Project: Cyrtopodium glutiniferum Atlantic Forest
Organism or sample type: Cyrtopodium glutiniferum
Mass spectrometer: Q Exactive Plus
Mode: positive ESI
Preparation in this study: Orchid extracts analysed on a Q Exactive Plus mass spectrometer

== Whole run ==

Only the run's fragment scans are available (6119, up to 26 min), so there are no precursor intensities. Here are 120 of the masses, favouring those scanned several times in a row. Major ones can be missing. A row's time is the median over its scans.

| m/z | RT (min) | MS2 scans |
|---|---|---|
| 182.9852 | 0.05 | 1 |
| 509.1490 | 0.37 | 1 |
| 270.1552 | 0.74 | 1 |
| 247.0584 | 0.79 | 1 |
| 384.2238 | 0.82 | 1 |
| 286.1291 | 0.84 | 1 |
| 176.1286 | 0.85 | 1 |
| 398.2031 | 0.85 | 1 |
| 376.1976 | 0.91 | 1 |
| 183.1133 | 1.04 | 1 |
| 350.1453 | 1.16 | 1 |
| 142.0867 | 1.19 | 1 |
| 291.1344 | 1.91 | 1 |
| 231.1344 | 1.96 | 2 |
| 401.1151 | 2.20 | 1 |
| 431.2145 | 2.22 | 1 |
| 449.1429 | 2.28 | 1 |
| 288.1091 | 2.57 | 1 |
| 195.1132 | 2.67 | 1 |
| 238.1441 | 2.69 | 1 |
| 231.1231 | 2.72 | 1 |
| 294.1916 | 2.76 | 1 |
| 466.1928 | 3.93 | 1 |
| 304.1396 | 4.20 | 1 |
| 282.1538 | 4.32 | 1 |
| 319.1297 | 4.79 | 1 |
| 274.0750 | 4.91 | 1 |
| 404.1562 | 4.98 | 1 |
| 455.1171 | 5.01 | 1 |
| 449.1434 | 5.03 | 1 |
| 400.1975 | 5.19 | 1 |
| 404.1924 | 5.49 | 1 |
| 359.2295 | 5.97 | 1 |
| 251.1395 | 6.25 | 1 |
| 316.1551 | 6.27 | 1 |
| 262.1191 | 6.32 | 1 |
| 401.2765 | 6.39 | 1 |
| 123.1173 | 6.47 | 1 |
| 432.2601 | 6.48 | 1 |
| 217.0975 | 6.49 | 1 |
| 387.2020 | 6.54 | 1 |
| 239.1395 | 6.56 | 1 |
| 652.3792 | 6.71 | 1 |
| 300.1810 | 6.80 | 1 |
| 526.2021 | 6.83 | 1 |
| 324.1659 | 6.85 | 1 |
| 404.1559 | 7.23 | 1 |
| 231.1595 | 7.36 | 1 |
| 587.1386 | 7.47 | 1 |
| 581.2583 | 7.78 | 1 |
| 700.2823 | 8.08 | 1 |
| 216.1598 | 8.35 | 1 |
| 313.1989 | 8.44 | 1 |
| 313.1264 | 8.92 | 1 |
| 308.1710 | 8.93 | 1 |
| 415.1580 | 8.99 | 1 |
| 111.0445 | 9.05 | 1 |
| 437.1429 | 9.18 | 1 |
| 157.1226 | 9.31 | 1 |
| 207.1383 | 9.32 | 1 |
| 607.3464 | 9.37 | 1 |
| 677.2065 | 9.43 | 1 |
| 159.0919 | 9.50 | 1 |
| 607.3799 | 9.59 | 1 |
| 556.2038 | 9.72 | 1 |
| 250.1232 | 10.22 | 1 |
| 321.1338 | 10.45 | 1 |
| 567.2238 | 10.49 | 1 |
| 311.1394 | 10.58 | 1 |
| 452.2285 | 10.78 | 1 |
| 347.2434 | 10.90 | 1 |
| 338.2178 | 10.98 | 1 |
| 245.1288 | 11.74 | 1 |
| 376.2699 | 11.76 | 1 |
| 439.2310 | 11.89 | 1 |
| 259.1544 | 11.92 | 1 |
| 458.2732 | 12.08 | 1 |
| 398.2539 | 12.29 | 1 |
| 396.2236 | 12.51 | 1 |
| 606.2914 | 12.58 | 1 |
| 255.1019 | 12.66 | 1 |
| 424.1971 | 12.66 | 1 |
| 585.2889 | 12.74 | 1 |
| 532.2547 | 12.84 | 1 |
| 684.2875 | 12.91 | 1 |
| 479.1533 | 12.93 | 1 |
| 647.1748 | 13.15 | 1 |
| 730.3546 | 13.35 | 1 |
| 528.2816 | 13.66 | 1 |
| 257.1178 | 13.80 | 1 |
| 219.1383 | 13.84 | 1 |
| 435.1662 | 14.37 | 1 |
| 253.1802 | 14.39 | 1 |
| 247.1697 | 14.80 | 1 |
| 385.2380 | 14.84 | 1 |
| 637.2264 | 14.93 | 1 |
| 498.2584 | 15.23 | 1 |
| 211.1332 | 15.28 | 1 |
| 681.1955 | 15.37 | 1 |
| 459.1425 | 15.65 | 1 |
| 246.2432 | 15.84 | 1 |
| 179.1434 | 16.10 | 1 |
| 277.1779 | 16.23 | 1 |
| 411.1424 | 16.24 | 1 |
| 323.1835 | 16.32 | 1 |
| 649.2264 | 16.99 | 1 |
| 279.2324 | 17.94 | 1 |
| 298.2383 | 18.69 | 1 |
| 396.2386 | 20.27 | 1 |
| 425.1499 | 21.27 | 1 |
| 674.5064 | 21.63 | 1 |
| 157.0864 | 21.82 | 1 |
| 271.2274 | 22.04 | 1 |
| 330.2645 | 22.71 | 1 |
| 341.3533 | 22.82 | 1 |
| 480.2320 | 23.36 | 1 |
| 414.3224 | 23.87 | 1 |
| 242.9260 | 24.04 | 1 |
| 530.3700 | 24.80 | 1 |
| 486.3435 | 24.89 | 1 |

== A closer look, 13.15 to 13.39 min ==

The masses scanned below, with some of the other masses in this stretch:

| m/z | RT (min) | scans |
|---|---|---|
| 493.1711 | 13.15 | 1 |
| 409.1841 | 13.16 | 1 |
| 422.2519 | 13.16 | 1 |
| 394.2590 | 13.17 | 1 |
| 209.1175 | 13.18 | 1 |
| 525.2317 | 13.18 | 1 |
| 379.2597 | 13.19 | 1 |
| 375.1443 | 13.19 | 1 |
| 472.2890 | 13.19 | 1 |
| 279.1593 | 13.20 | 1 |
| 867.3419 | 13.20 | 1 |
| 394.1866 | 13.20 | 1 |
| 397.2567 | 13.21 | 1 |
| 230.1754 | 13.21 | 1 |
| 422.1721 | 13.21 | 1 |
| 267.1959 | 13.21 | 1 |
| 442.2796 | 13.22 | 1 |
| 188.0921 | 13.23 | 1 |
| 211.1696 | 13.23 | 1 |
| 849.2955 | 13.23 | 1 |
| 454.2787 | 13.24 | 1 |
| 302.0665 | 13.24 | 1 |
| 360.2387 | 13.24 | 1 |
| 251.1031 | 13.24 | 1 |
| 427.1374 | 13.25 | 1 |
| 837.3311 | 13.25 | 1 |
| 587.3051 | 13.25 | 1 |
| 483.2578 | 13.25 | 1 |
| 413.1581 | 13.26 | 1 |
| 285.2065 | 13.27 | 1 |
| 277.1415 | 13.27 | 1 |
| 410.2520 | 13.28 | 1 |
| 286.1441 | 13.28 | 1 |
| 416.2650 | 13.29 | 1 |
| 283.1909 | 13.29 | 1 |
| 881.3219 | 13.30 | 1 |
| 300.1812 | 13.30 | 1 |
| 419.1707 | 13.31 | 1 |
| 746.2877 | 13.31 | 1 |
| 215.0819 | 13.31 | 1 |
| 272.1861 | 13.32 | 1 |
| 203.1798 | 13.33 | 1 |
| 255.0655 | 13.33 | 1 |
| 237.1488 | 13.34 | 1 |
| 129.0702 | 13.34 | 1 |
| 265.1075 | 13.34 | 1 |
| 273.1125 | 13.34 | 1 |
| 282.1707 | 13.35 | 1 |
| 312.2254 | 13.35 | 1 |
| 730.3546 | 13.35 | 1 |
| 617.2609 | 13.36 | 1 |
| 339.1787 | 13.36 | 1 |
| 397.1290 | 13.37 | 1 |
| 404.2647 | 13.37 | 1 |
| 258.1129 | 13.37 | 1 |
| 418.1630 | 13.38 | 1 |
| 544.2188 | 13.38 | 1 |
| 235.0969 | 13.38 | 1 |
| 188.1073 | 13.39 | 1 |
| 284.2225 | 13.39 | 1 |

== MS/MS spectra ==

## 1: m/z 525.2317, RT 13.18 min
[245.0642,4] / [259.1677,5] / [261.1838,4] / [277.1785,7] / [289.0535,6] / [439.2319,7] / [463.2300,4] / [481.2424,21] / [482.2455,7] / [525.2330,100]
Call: Likely formula C24H38O11 ([M+Na]+, ion C24H38NaO11+). Likely class: Prenol lipids.
Assigned peaks:
  245.0642 C8H14NaO7+
  259.1677 C15H24NaO2+
  261.1838 C15H26NaO2+
  277.1785 C15H26NaO3+
  439.2319 C21H36NaO8+ (C3H2O3 lost)
  481.2424 C23H38NaO9+ (CO2 lost)
  525.2330 C24H38NaO11+ precursor

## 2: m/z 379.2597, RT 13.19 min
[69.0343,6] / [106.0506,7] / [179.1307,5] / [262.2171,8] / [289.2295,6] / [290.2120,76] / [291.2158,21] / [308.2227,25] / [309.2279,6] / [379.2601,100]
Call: Likely formula C21H34N2O4 ([M+H]+, ion C21H35N2O4+).

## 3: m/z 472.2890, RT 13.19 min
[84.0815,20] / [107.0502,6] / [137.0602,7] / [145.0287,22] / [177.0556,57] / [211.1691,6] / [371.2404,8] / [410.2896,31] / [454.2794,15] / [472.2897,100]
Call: Likely formula C22H43NO8 ([M+Na]+, ion C22H43NNaO8+). This scan alone may not settle the call.
Assigned peaks:
  84.0815 C5H10N+
  107.0502 C7H7O+
  137.0602 C8H9O2+
  145.0287 C9H5O2+
  177.0556 C10H9O3+
  410.2896 C21H41NNaO5+ (CH2O3 lost)
  454.2794 C22H41NNaO7+ (H2O lost)
  472.2897 C22H43NNaO8+ precursor

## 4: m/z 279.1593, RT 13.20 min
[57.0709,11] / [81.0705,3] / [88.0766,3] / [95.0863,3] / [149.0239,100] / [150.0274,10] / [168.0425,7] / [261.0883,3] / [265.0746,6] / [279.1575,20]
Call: Likely formula C16H22O4 ([M+H]+, ion C16H23O4+). Likely class: Benzene and substituted derivatives.
Assigned peaks:
  57.0709 C4H9+
  149.0239 C8H5O3+ (C8H18O lost)
  279.1575 C16H23O4+ precursor

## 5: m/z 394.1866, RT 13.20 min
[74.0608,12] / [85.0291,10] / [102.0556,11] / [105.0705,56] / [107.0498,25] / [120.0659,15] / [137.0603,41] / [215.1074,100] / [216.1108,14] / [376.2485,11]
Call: Likely formula C20H24O7 ([M+NH4]+, ion C20H28NO7+). Likely class: Stilbenes.
Assigned peaks:
  85.0291 C4H5O2+
  105.0705 C8H9+
  107.0498 C7H7O+
  137.0603 C8H9O2+
  215.1074 C14H15O2+ (C6H13NO5 lost)
Candidates for C20H24O7 [M+NH4]+, with the chance of each:
  OCC1OC(Oc2cc(O)cc(CCc3ccccc3)c2)C(O)C(O)C1O (in silico) 0.14
  OCC1OC(Oc2ccc(CCc3ccccc3)c(O)c2)C(O)C(O)C1O 0.03
  something else 0.83

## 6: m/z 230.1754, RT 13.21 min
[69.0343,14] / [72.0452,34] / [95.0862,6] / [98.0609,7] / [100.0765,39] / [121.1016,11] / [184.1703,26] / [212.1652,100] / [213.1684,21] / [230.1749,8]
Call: Likely formula C12H23NO3 ([M+H]+, ion C12H24NO3+).
Assigned peaks:
  69.0343 C4H5O+ (C8H19NO2 lost)
  72.0452 C3H6NO+ (C9H18O2 lost)
  95.0862 C7H11+ (C5H13NO3 lost)
  98.0609 C5H8NO+ (C7H16O2 lost)
  100.0765 C5H10NO+ (C7H14O2 lost)
  121.1016 C9H13+
  184.1703 C11H22NO+ (CH2O2 lost)
  212.1652 C12H22NO2+ (H2O lost)
  230.1749 C12H24NO3+ precursor
Candidates for C12H23NO3 [M+H]+, with the chance of each:
  10-(dimethylamino)-10-oxodecanoic acid, CN(C)C(=O)CCCCCCCCC(=O)O (in silico) 0.21
  something else 0.79

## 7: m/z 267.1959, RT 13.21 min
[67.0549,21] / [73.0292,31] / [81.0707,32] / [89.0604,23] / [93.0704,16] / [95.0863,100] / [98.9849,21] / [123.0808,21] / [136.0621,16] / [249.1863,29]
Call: The ion is C16H27O3+.
Assigned peaks:
  67.0549 C5H7+
  73.0292 C3H5O2+ (C13H22O lost)
  81.0707 C6H9+ (C10H18O3 lost)
  93.0704 C7H9+ (C9H18O3 lost)
  95.0863 C7H11+ (C9H16O3 lost)
  123.0808 C8H11O+ (C8H16O2 lost)
  249.1863 C16H25O2+ (H2O lost)

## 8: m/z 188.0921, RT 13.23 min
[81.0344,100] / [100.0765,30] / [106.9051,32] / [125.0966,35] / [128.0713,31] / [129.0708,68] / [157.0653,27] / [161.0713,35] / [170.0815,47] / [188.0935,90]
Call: The ion is C8H14NO4+.

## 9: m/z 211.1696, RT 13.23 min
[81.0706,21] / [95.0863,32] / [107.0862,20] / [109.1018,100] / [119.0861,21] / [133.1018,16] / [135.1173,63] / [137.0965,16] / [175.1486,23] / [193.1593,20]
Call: The ion is C13H23O2+.
Assigned peaks:
  81.0706 C6H9+ (C7H14O2 lost)
  95.0863 C7H11+ (C6H12O2 lost)
  107.0862 C8H11+ (C5H12O2 lost)
  109.1018 C8H13+ (C5H10O2 lost)
  133.1018 C10H13+
  135.1173 C10H15+ (C3H8O2 lost)
  137.0965 C9H13O+ (C4H10O lost)
  175.1486 C13H19+ (2 H2O lost)
  193.1593 C13H21O+ (H2O lost)

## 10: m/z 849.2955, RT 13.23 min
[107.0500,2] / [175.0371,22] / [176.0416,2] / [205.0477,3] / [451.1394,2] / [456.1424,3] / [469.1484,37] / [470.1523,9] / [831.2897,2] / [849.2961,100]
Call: Likely formula C42H50O17 ([M+Na]+, ion C42H50NaO17+). Likely class: Furanoid lignans.
Assigned peaks:
  107.0500 C7H7O+
  175.0371 C8H8NaO3+
  205.0477 C9H10NaO4+
  451.1394 C23H24NaO8+
  469.1484 C23H26NaO9+
  831.2897 C42H48NaO16+ (H2O lost)
  849.2961 C42H50NaO17+ precursor

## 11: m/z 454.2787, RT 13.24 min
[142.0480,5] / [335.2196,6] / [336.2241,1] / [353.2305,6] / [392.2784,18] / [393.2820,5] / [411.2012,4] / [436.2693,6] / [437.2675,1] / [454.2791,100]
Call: Likely formula C22H41NO7 ([M+Na]+, ion C22H41NNaO7+).
Assigned peaks:
  142.0480 C4H9NNaO3+
  392.2784 C21H39NNaO4+ (CH2O3 lost)
  436.2693 C22H39NNaO6+ (H2O lost)
  454.2791 C22H41NNaO7+ precursor

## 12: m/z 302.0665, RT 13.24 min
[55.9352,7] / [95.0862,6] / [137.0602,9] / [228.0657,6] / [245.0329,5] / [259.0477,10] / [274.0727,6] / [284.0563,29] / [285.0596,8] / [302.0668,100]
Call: Likely formula C15H11NO6 ([M+H]+, ion C15H12NO6+).

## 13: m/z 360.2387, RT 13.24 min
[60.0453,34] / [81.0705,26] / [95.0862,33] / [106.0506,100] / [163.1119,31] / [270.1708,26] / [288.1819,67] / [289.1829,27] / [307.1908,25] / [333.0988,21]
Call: Likely formula C18H33NO6 ([M+H]+, ion C18H34NO6+).
Assigned peaks:
  60.0453 C2H6NO+
  81.0705 C6H9+
  95.0862 C7H11+
  106.0506 C3H8NO3+
  163.1119 C11H15O+
  270.1708 C14H24NO4+ (C4H10O2 lost)
  288.1819 C14H26NO5+ (C4H8O lost)

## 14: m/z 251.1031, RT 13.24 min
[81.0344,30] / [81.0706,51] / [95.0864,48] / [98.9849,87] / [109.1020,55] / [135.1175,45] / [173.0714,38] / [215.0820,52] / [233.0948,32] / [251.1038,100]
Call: The ion is C12H15N2O4+. This ion alone may not settle the call.
Assigned peaks:
  81.0344 C5H5O+ (C7H10N2O3 lost)
  81.0706 C6H9+ (C6H6N2O4 lost)
  95.0864 C7H11+ (C5H4N2O4 lost)
  109.1020 C8H13+ (C4H2N2O4 lost)
  135.1175 C10H15+ (C2N2O4 lost)
  173.0714 C10H9N2O+ (C2H6O3 lost)
  215.0820 C12H11N2O2+ (2 H2O lost)
  251.1038 C12H15N2O4+ precursor

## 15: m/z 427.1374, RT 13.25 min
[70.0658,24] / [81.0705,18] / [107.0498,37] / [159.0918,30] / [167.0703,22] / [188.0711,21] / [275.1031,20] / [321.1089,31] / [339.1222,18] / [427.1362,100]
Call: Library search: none. Formula: undetermined. Fragments with one fitting formula: 107.0498 C7H7O+, 81.0705 C6H9+, 70.0658 C4H8N+. Possible markers: 70.0658 (proline immonium).

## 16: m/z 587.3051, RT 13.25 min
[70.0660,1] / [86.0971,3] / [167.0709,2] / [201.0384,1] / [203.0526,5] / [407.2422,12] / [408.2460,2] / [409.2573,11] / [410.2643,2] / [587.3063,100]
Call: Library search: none. Formula: undetermined. Neutral losses: C6H12O6 to 407.2422. Fragments with one fitting formula: 86.0971 C5H12N+. Possible markers: 86.0971 (leucine or isoleucine immonium).

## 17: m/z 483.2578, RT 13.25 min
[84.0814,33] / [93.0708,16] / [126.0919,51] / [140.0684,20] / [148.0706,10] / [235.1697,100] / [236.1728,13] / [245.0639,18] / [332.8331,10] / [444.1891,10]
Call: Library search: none. Formula: undetermined. Fragments with one fitting formula: 126.0919 C7H12NO+, 93.0708 C7H9+, 84.0814 C5H10N+. Possible markers: 84.0814 (lysine or pipecolate immonium).

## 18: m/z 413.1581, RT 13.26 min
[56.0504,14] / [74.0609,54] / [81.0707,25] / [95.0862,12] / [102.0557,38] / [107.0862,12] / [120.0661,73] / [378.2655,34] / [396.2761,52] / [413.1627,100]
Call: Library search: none. Formula: undetermined. Fragments with one fitting formula: 120.0661 C4H10NO3+, 107.0862 C8H11+, 102.0557 C4H8NO2+, 95.0862 C7H11+, 81.0707 C6H9+, 74.0609 C3H8NO+.

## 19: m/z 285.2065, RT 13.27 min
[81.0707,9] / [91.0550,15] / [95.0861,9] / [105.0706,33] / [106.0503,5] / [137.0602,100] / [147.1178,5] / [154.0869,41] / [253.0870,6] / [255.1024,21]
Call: The ion is C16H29O4+.
Assigned peaks:
  81.0707 C6H9+
  91.0550 C7H7+
  95.0861 C7H11+ (C9H18O4 lost)
  105.0706 C8H9+
  137.0602 C8H9O2+
  147.1178 C11H15+

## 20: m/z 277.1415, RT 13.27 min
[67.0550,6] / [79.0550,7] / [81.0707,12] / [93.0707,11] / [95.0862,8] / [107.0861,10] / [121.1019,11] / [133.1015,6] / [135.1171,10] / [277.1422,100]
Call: Likely formula C14H22O4 ([M+Na]+, ion C14H22NaO4+).
Assigned peaks:
  67.0550 C5H7+
  79.0550 C6H7+ (C8H15NaO4 lost)
  81.0707 C6H9+ (C8H13NaO4 lost)
  93.0707 C7H9+ (C7H13NaO4 lost)
  95.0862 C7H11+ (C7H11NaO4 lost)
  107.0861 C8H11+ (C6H11NaO4 lost)
  121.1019 C9H13+ (C5H9NaO4 lost)
  133.1015 C10H13+ (C4H9NaO4 lost)
  135.1171 C10H15+ (C4H7NaO4 lost)
  277.1422 C14H22NaO4+ precursor

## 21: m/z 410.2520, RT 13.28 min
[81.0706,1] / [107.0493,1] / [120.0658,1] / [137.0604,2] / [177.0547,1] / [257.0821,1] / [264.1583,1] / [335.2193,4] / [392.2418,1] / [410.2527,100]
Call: Likely formula C20H37NO6 ([M+Na]+, ion C20H37NNaO6+).
Assigned peaks:
  81.0706 C6H9+
  107.0493 C7H7O+
  120.0658 C4H10NO3+
  137.0604 C8H9O2+
  177.0547 C10H9O3+
  264.1583 C13H23NNaO3+ (C7H14O3 lost)
  392.2418 C20H35NNaO5+ (H2O lost)
  410.2527 C20H37NNaO6+ precursor

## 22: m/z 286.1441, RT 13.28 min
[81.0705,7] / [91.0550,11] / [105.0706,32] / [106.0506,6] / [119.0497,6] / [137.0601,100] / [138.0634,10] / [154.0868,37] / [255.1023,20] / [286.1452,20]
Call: Likely formula C17H19NO3 ([M+H]+, ion C17H20NO3+). Likely class: Phenols.
Assigned peaks:
  81.0705 C6H9+
  91.0550 C7H7+ (C10H13NO3 lost)
  105.0706 C8H9+ (C9H11NO3 lost)
  106.0506 C3H8NO3+ (C14H12 lost)
  119.0497 C8H7O+ (C9H13NO2 lost)
  137.0601 C8H9O2+ (C9H11NO lost)
  154.0868 C8H12NO2+ (C9H8O lost)
  255.1023 C16H15O3+ (CH5N lost)
  286.1452 C17H20NO3+ precursor
Candidates for C17H19NO3 [M+H]+, with the chance of each:
  N-[2-(3,4-dihydroxyphenyl)ethyl]-3-phenylpropanamide, O=C(CCc1ccccc1)NCCc1ccc(O)c(O)c1 0.24
  something else 0.76

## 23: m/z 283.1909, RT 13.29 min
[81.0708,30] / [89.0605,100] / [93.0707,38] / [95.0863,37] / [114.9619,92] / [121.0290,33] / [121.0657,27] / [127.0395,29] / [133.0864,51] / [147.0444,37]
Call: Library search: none. Formula: undetermined. Fragments with one fitting formula: 133.0864 C6H13O3+, 127.0395 C6H7O3+, 121.0657 C8H9O+, 95.0863 C7H11+, 93.0707 C7H9+, 89.0605 C4H9O2+, 81.0708 C6H9+. Possible markers: 133.0864 (polyethylene glycol unit), 89.0605 (polyethylene glycol unit).

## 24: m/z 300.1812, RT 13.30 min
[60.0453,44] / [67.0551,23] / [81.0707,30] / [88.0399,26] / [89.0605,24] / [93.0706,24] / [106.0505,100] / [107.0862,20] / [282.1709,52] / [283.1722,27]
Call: The ion is C15H26NO5+.
Assigned peaks:
  60.0453 C2H6NO+
  67.0551 C5H7+
  81.0707 C6H9+
  88.0399 C3H6NO2+
  89.0605 C4H9O2+
  93.0706 C7H9+
  106.0505 C3H8NO3+ (C12H18O2 lost)
  107.0862 C8H11+ (C7H15NO5 lost)
  282.1709 C15H24NO4+ (H2O lost)

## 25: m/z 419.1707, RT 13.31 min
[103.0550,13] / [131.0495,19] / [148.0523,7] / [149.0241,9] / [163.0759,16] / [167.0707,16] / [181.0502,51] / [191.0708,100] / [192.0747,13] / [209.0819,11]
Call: Likely formula C22H26O8 ([M+H]+, ion C22H27O8+).
Assigned peaks:
  103.0550 C8H7+
  131.0495 C9H7O+
  149.0241 C8H5O3+
  163.0759 C10H11O2+
  167.0707 C9H11O3+
  181.0502 C9H9O4+
  191.0708 C11H11O3+
  209.0819 C11H13O4+

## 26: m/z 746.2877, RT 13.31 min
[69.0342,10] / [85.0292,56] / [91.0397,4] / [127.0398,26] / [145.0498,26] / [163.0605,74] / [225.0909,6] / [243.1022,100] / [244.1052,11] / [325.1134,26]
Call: Likely formula C33H44O18 ([M+NH4]+, ion C33H48NO18+). Likely class: Stilbenes.
Assigned peaks:
  69.0342 C4H5O+
  85.0292 C4H5O2+
  91.0397 C3H7O3+
  127.0398 C6H7O3+
  145.0498 C6H9O4+
  163.0605 C6H11O5+
  243.1022 C15H15O3+

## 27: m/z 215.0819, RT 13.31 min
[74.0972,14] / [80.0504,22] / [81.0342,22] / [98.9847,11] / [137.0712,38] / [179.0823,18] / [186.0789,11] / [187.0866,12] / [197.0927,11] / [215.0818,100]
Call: The ion is C12H11N2O2+.

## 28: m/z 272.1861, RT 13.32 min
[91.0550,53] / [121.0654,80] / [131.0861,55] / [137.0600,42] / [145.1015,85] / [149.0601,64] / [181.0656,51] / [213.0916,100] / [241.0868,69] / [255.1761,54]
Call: Comes out with scan 20, and together they fit one molecule, C14H22O4, as [M+Na]+ there and [M+NH4]+ here. That would make the ion C14H26NO4+.
Assigned peaks:
  91.0550 C7H7+
  121.0654 C8H9O+
  131.0861 C10H11+
  137.0600 C8H9O2+
  145.1015 C11H13+
  149.0601 C9H9O2+

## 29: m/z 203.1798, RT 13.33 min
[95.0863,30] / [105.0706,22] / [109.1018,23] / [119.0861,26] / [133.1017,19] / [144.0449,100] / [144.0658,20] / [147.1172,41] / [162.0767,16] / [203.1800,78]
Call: The ion is C15H23+.
Assigned peaks:
  95.0863 C7H11+ (C8H12 lost)
  105.0706 C8H9+ (C7H14 lost)
  109.1018 C8H13+ (C7H10 lost)
  119.0861 C9H11+ (C6H12 lost)
  133.1017 C10H13+ (C5H10 lost)
  147.1172 C11H15+ (C4H8 lost)
  203.1800 C15H23+ precursor

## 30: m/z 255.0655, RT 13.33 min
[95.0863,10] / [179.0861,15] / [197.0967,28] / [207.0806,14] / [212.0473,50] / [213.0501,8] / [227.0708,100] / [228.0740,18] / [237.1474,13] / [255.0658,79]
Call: The ion is C15H11O4+.
Assigned peaks:
  212.0473 C13H8O3+•
  227.0708 C14H11O3+ (CO lost)
  255.0658 C15H11O4+ precursor

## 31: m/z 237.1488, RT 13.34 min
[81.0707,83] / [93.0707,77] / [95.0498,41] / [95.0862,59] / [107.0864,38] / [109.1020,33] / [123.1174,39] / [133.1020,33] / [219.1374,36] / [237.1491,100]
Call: The ion is C14H21O3+.
Assigned peaks:
  81.0707 C6H9+ (C8H12O3 lost)
  93.0707 C7H9+ (C7H12O3 lost)
  95.0498 C6H7O+ (C8H14O2 lost)
  95.0862 C7H11+ (C7H10O3 lost)
  107.0864 C8H11+ (C6H10O3 lost)
  109.1020 C8H13+ (C6H8O3 lost)
  123.1174 C9H15+ (C5H6O3 lost)
  133.1020 C10H13+ (C4H8O3 lost)
  237.1491 C14H21O3+ precursor

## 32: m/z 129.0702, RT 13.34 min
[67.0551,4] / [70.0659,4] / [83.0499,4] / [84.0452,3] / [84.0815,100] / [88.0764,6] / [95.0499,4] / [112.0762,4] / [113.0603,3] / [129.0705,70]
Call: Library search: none. Formula: undetermined.

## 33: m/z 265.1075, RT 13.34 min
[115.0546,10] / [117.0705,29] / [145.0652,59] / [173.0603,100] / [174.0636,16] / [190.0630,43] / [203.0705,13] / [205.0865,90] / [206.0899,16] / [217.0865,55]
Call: The ion is C14H17O5+.
Assigned peaks:
  115.0546 C9H7+ (C5H10O5 lost)
  117.0705 C9H9+ (C5H8O5 lost)
  145.0652 C10H9O+ (C4H8O4 lost)
  173.0603 C11H9O2+ (C3H8O3 lost)
  190.0630 C11H10O3+•
  203.0705 C12H11O3+ (C2H6O2 lost)
  205.0865 C12H13O3+ (C2H4O2 lost)
  217.0865 C13H13O3+ (CH4O2 lost)

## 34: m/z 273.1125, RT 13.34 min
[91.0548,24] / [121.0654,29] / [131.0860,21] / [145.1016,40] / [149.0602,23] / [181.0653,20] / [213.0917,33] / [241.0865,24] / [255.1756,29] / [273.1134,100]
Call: The ion is C16H17O4+.
Assigned peaks:
  91.0548 C7H7+ (C9H10O4 lost)
  121.0654 C8H9O+ (C8H8O3 lost)
  131.0860 C10H11+ (C6H6O4 lost)
  145.1016 C11H13+ (C5H4O4 lost)
  149.0602 C9H9O2+ (C7H8O2 lost)
  181.0653 C13H9O+ (C3H8O3 lost)
  213.0917 C14H13O2+ (C2H4O2 lost)
  241.0865 C15H13O3+ (CH4O lost)
  273.1134 C16H17O4+ precursor

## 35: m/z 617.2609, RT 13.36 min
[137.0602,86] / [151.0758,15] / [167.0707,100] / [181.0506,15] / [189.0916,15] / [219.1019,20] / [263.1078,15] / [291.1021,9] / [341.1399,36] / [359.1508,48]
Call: Likely formula C32H40O12 ([M+H]+, ion C32H41O12+).
Assigned peaks:
  137.0602 C8H9O2+
  151.0758 C9H11O2+
  167.0707 C9H11O3+
  181.0506 C9H9O4+
  189.0916 C12H13O2+
  219.1019 C13H15O3+
  263.1078 C18H15O2+
  341.1399 C20H21O5+
  359.1508 C20H23O6+

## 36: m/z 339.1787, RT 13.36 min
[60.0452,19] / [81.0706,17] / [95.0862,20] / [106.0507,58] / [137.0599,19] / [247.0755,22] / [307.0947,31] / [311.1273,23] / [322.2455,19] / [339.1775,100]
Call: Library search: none. Formula: undetermined. Fragments with one fitting formula: 106.0507 C3H8NO3+, 95.0862 C7H11+, 81.0706 C6H9+, 60.0452 C2H6NO+.

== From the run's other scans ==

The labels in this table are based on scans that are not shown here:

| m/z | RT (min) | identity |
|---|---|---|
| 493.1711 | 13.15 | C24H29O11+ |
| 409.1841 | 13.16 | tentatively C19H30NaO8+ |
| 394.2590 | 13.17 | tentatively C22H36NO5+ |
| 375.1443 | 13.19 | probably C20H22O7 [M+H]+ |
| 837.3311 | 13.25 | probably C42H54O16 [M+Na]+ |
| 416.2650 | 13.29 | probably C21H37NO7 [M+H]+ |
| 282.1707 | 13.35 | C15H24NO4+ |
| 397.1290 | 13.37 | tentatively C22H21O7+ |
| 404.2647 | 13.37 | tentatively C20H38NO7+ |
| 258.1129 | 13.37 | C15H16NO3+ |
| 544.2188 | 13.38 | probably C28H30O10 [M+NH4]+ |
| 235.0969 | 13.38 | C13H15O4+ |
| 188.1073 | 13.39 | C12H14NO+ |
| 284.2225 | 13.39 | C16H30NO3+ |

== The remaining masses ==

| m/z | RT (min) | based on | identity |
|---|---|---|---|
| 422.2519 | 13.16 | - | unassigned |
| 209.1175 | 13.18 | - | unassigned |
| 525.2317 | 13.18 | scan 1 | probably C24H38O11 [M+Na]+ |
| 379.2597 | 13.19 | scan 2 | probably C21H34N2O4 [M+H]+ |
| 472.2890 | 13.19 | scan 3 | probably C22H43NO8 [M+Na]+ |
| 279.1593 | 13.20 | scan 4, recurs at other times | probably C16H22O4 [M+H]+ (perhaps background, or a peak's tail) |
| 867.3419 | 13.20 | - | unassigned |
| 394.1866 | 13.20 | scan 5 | probably C20H24O7 [M+NH4]+ |
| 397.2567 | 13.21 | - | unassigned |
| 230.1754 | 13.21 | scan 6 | probably C12H23NO3 [M+H]+ |
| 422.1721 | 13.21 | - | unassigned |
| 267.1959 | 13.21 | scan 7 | C16H27O3+ |
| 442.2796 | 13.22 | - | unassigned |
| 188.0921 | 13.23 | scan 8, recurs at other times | probably C8H14NO4+ (perhaps background, or a peak's tail) |
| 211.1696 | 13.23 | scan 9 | C13H23O2+ |
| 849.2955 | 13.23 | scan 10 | probably C42H50O17 [M+Na]+ |
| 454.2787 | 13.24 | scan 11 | probably C22H41NO7 [M+Na]+ |
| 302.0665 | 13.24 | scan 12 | probably C15H11NO6 [M+H]+ |
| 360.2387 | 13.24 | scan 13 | probably C18H33NO6 [M+H]+ |
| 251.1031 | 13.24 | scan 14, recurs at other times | probably C12H15N2O4+ (perhaps background, or a peak's tail) |
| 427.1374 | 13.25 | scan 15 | unassigned |
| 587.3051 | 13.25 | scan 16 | unassigned |
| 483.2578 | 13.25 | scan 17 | unassigned |
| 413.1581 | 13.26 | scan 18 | unassigned |
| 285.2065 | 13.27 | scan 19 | C16H29O4+ |
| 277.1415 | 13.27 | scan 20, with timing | probably [M+Na]+ of the molecule that gives 272.1861 (C14H22O4) |
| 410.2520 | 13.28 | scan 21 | probably C20H37NO6 [M+Na]+ |
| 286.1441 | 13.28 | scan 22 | probably C17H19NO3 [M+H]+ |
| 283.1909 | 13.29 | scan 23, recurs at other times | unassigned (perhaps background, or a peak's tail) |
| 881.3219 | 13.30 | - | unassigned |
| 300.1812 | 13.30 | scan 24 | C15H26NO5+ |
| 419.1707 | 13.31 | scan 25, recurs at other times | probably C22H26O8 [M+H]+ (perhaps background, or a peak's tail) |
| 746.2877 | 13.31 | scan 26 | probably C33H44O18 [M+NH4]+ |
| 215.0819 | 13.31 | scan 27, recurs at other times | probably C12H11N2O2+ (perhaps background, or a peak's tail) |
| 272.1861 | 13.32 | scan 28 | probably C14H22O4 [M+NH4]+ |
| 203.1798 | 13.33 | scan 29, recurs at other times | C15H23+ (perhaps background, or a peak's tail) |
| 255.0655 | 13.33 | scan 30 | C15H11O4+ |
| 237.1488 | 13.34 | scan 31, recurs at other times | C14H21O3+ (perhaps background, or a peak's tail) |
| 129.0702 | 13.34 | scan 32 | unassigned |
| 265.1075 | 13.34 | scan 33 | C14H17O5+ |
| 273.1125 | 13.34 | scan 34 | C16H17O4+ |
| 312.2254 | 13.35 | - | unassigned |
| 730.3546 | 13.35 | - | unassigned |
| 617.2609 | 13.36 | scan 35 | probably C32H40O12 [M+H]+ |
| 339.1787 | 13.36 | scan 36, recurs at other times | unassigned (perhaps background, or a peak's tail) |
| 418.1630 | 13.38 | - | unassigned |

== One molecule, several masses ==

- At 13.32 min, 2 masses probably come from one molecule, C14H22O4: 272.1861 [M+NH4]+ and 277.1415 [M+Na]+.